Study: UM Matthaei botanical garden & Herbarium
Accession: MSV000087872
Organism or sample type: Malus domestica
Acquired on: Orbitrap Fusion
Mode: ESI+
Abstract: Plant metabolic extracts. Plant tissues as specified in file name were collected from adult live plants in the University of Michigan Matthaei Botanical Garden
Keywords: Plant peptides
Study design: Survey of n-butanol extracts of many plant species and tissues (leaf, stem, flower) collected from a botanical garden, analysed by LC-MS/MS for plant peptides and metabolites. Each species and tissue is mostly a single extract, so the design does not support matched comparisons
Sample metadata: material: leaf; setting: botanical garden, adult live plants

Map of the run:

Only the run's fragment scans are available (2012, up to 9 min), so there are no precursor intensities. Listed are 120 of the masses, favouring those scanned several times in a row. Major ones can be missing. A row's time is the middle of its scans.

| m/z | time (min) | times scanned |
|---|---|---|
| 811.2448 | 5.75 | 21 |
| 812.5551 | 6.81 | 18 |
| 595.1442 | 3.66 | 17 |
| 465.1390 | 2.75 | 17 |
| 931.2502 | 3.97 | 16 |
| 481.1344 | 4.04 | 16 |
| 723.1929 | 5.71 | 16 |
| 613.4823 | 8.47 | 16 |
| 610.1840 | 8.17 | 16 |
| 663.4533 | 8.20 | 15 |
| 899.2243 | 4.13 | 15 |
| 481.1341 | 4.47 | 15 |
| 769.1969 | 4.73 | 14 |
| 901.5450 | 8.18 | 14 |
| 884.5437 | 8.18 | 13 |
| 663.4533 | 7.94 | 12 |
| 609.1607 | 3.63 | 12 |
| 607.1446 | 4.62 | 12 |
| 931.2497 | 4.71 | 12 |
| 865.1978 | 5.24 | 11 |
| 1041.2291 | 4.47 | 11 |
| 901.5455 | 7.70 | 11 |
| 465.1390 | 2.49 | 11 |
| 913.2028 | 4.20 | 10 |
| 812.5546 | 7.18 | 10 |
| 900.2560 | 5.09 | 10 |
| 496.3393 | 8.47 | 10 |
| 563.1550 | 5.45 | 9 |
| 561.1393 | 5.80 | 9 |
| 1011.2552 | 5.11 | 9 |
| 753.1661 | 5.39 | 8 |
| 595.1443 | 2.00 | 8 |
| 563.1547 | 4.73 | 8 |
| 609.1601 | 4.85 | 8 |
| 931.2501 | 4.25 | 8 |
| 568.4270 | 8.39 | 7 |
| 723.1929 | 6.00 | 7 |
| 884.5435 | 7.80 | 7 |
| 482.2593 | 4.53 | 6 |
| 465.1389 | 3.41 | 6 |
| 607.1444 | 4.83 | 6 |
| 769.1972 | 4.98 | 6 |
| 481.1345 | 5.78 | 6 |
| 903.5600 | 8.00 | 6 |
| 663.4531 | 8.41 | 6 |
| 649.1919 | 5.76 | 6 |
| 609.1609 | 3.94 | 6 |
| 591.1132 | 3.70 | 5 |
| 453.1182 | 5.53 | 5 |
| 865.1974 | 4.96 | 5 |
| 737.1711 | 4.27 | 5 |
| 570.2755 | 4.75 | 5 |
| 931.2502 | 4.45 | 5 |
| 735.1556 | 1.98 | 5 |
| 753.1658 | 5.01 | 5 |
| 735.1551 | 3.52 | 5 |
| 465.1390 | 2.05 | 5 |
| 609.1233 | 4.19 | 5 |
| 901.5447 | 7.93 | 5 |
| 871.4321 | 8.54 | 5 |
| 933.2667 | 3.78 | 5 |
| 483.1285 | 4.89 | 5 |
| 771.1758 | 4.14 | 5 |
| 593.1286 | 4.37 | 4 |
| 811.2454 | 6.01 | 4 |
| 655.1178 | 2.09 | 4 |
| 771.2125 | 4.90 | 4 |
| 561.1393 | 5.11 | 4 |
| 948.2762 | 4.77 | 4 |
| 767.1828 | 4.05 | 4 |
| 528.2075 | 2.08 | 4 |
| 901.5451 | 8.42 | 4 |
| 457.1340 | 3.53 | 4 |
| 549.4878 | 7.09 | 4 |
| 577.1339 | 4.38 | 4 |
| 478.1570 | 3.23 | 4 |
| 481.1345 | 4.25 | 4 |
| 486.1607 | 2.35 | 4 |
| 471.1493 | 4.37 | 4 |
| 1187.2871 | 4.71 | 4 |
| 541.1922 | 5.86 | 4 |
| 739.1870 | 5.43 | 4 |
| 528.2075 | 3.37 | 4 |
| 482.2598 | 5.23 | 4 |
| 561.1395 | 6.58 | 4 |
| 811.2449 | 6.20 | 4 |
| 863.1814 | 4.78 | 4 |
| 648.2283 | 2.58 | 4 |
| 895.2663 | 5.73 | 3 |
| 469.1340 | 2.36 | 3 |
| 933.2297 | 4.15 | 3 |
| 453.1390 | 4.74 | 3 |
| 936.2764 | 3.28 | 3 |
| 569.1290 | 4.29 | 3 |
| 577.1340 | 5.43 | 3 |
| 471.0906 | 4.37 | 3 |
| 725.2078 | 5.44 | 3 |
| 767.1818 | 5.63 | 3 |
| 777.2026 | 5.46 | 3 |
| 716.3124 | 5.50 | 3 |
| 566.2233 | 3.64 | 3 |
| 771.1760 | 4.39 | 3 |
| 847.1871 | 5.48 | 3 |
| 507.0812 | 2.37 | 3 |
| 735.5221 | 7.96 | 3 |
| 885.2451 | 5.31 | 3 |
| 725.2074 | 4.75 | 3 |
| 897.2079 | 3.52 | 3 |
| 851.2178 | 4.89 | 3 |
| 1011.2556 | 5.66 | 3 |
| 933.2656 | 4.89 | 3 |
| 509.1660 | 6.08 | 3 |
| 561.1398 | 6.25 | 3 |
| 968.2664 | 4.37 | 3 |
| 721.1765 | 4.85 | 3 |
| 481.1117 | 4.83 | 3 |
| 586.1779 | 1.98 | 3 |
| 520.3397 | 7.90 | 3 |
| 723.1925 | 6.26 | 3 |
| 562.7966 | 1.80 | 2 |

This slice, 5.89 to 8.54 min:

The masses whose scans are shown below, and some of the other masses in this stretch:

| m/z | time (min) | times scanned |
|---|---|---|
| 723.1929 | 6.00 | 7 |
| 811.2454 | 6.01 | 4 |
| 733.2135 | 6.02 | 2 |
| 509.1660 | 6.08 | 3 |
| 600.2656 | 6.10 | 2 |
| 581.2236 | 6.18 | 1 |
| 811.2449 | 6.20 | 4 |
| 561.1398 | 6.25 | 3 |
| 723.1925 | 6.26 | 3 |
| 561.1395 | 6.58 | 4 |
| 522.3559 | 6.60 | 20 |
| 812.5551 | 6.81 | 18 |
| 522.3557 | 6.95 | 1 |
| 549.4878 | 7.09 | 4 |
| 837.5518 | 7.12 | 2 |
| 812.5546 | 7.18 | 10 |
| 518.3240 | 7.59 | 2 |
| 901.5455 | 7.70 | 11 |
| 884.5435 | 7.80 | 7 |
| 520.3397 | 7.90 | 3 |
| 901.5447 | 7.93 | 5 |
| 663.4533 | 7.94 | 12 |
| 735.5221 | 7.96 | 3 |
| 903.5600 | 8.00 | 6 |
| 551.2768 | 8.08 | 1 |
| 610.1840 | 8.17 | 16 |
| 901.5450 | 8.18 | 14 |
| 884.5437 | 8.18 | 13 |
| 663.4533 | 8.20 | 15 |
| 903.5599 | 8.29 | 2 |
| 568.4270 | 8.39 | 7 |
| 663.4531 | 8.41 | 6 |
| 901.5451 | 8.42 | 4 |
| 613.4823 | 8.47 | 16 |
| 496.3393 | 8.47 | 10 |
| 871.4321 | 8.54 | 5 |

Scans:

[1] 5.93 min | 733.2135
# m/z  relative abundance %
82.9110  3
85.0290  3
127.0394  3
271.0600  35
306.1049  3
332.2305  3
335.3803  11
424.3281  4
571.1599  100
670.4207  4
Best ion formula, uncertain: C38H37O15+.
Peaks: 271.0600 C15H11O5+; 571.1599 C32H27O10+

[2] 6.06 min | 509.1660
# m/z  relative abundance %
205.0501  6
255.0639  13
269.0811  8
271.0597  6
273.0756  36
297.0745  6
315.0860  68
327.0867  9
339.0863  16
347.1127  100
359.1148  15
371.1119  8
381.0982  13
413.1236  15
C24H29O12+; most likely C24H28O12 as [M+H]+. No structure assigned.
Peaks: 205.0501 C11H9O4+; 269.0811 C16H13O4+; 271.0597 C15H11O5+; 273.0756 C15H13O5+; 315.0860 C17H15O6+; 327.0867 C18H15O6+; 347.1127 C18H19O7+; 359.1148 C19H19O7+; 371.1119 C20H19O7+; 381.0982 C21H17O7+; 413.1236 C22H21O8+

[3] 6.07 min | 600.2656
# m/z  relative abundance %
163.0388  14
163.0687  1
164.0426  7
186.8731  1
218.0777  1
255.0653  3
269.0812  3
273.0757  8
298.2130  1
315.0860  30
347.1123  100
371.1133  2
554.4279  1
Best ion formula, uncertain: C28H42NO13+.
Peaks: 163.0388 C9H7O3+; 273.0757 C15H13O5+; 315.0860 C17H15O6+; 347.1123 C18H19O7+

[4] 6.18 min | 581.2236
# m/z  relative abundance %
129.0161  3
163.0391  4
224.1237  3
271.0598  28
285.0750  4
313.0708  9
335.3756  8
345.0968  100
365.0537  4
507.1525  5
Formula only (level 4): C32H31F3N2O5, [M+H]+.
Peaks: 163.0391 C9H7O3+; 271.0598 C15H11O5+; 507.1525 C28H22F3N2O4+ loss of C4H10O

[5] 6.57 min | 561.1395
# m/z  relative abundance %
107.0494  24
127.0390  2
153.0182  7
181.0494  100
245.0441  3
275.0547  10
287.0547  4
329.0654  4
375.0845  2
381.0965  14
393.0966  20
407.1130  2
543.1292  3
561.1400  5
Best ion formula, uncertain: C30H25O11+.
Peaks: 107.0494 C7H7O+; 153.0182 C7H5O4+; 181.0494 C9H9O4+; 275.0547 C14H11O6+; 329.0654 C17H13O7+; 381.0965 C21H17O7+; 393.0966 C22H17O7+; 561.1400 C30H25O11+ (precursor)

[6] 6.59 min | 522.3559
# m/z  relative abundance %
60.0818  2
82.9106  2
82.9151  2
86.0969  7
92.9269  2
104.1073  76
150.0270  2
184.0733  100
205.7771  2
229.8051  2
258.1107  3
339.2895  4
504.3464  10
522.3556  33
Lipid: LPC 18:1 (C26H52NO7P, [M+H]+).
Peaks: 86.0969 C5H12N+; 104.1073 C5H14NO+; 184.0733 C5H15NO4P+; 504.3464 C26H51NO6P+ loss of H2O; 522.3556 C26H53NO7P+ (precursor)

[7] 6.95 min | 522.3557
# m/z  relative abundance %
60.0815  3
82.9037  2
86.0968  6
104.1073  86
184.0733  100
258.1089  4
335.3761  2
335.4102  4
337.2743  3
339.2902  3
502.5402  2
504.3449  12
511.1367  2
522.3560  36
Fragments are those of a lysophosphatidylcholine. Mass fits LPC 18:1, C26H52NO7P, as [M+H]+.
Peaks: 86.0968 C5H12N+; 104.1073 C5H14NO+; 184.0733 C5H15NO4P+; 504.3449 C26H51NO6P+ loss of H2O; 522.3560 C26H53NO7P+ (precursor)

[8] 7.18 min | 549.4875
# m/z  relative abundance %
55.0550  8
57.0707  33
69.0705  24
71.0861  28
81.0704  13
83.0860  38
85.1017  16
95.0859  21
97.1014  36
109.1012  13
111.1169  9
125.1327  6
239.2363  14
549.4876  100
Composition C35H65O4+; not identified further.
Peaks: 55.0550 C4H7+; 57.0707 C4H9+; 69.0705 C5H9+; 71.0861 C5H11+; 81.0704 C6H9+; 83.0860 C6H11+; 85.1017 C6H13+; 95.0859 C7H11+; 97.1014 C7H13+; 109.1012 C8H13+; 111.1169 C8H15+; 125.1327 C9H17+; 239.2363 C16H31O+; 549.4876 C35H65O4+ (precursor)

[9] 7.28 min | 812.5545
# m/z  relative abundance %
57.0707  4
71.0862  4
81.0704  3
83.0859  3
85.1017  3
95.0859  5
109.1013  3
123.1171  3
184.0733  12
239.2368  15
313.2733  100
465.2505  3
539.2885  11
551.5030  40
The fragments point to sulfoquinovosyldiacylglycerol: SQDG 16:0_16:0, C41H78O12S, [M+NH4]+.
Peaks: 57.0707 C4H9+; 71.0862 C5H11+; 95.0859 C7H11+; 239.2368 C16H31O+; 313.2733 C19H37O3+; 539.2885 C25H47O10S+; 551.5030 C35H67O4+

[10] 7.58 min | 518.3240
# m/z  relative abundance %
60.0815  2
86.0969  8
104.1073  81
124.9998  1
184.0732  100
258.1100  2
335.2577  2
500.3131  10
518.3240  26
[M+H]+ of LPC 18:3, C26H48NO7P (rule-based lipid annotation).
Peaks: 86.0969 C5H12N+; 104.1073 C5H14NO+; 184.0732 C5H15NO4P+; 500.3131 C26H47NO6P+ loss of H2O; 518.3240 C26H49NO7P+ (precursor)

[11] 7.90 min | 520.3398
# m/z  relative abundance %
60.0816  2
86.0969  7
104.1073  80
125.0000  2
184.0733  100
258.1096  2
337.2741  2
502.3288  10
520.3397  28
LPC 18:2, C26H50NO7P, [M+H]+; lysophosphatidylcholine by its class-specific fragments.
Peaks: 86.0969 C5H12N+; 104.1073 C5H14NO+; 184.0733 C5H15NO4P+; 502.3288 C26H49NO6P+ loss of H2O; 520.3397 C26H51NO7P+ (precursor)

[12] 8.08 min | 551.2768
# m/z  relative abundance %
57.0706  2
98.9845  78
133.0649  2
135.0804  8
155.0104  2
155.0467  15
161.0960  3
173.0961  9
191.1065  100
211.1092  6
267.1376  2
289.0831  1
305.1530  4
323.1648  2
C29H44O8P+; most likely C29H43O8P as [M+H]+. No structure assigned.
Peaks: 98.9845 H4O4P+; 135.0804 C9H11O+; 155.0467 C4H12O4P+; 173.0961 C12H13O+; 191.1065 C12H15O2+; 211.1092 C8H20O4P+
Structure candidates for C29H43O8P [M+H]+, most likely first: CCCCOP(=O)(OCCCC)OCC(O)COc1ccc(C(C)(C)c2ccc(OCC3CO3)cc2)cc1 (in silico) (20%); not listed (80%)

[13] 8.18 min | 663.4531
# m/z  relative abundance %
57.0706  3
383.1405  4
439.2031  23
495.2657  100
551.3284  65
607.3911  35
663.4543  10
C42H63O4P, seen as [M+H]+. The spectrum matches Tris(2,4-di-tert-butylphenyl)phosphate, CC(C)(C)c1ccc(OP(=O)(Oc2ccc(C(C)(C)C)cc2C(C)(C)C)Oc2ccc(C(C)(C)C)cc2C(C)(C)C)c(C(C)(C)C)c1 (MSI level 2). Belongs to Organic acids and derivatives / Organic phosphoric acids and derivatives.
Peaks: 383.1405 C22H24O4P+; 439.2031 C26H32O4P+; 495.2657 C30H40O4P+; 551.3284 C34H48O4P+; 607.3911 C38H56O4P+ loss of C4H8; 663.4543 C42H64O4P+ (precursor)

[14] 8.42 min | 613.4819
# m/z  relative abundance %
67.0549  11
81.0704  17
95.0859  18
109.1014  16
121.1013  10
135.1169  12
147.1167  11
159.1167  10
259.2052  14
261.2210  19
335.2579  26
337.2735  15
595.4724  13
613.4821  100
Composition C39H65O5+; not identified further. Likely class: Glycerolipids.
Peaks: 67.0549 C5H7+; 81.0704 C6H9+; 95.0859 C7H11+; 109.1014 C8H13+; 121.1013 C9H13+; 135.1169 C10H15+; 147.1167 C11H15+; 159.1167 C12H15+; 259.2052 C18H27O+; 261.2210 C18H29O+; 335.2579 C21H35O3+; 337.2735 C21H37O3+; 595.4724 C39H63O4+ loss of H2O; 613.4821 C39H65O5+ (precursor)

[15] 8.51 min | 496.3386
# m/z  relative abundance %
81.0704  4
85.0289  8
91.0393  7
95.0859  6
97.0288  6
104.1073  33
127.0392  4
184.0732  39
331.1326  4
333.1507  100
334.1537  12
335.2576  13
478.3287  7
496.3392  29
Fragments are those of a lysophosphatidylcholine. Mass fits LPC 16:0, C24H50NO7P, as [M+H]+. The spectrum gives chain length, not branching or attachment site.
Peaks: 81.0704 C6H9+; 85.0289 C4H5O2+; 91.0393 C3H7O3+; 95.0859 C7H11+; 97.0288 C5H5O2+; 104.1073 C5H14NO+; 127.0392 C6H7O3+; 184.0732 C5H15NO4P+; 335.2576 C21H35O3+; 478.3287 C24H49NO6P+ loss of H2O; 496.3392 C24H51NO7P+ (precursor)

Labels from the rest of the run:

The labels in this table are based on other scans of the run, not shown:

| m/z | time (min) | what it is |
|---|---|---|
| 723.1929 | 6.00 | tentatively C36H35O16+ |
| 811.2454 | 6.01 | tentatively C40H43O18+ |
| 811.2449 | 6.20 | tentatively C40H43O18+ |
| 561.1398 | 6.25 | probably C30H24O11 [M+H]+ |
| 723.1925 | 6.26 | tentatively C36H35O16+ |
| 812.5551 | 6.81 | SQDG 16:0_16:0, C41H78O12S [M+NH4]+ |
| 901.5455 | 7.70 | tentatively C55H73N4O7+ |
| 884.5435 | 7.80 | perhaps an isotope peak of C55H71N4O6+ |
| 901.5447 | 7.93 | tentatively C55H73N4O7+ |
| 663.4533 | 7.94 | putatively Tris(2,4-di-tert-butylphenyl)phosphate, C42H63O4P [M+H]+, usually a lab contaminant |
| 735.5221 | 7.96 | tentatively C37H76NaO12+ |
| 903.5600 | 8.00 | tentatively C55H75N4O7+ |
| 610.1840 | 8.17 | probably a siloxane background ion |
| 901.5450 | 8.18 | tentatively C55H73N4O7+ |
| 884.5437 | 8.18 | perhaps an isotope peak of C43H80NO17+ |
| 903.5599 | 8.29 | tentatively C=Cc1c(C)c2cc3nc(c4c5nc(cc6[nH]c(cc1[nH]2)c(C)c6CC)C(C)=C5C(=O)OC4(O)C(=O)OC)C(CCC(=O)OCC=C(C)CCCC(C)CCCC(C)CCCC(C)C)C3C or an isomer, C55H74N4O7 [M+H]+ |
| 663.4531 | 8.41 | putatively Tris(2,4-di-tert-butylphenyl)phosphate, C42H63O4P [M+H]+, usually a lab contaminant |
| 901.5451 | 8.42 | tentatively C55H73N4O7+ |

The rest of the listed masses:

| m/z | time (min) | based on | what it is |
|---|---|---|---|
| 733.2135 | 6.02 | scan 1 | tentatively C38H37O15+ |
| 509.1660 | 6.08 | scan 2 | probably C24H28O12 [M+H]+ |
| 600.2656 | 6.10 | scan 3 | tentatively C28H42NO13+ |
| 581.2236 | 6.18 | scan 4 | probably C32H31F3N2O5 [M+H]+ |
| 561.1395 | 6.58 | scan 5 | tentatively C30H25O11+ |
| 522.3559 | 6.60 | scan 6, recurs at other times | LPC 18:1, C26H52NO7P [M+H]+ (perhaps background, or a peak's tail) |
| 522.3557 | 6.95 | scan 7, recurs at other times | LPC 18:1, C26H52NO7P [M+H]+ (perhaps background, or a peak's tail) |
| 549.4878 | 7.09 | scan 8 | C35H65O4+ |
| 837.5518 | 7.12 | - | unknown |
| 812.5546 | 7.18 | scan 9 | SQDG 16:0_16:0, C41H78O12S [M+NH4]+ |
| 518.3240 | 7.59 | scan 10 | LPC 18:3, C26H48NO7P [M+H]+ |
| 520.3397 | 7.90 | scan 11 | LPC 18:2, C26H50NO7P [M+H]+ |
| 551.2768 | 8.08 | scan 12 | probably C29H43O8P [M+H]+ |
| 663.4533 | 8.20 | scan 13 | putatively Tris(2,4-di-tert-butylphenyl)phosphate, C42H63O4P [M+H]+, usually a lab contaminant |
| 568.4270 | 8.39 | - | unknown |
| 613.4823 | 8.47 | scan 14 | C39H65O5+ |
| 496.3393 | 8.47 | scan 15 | LPC 16:0, C24H50NO7P [M+H]+ |
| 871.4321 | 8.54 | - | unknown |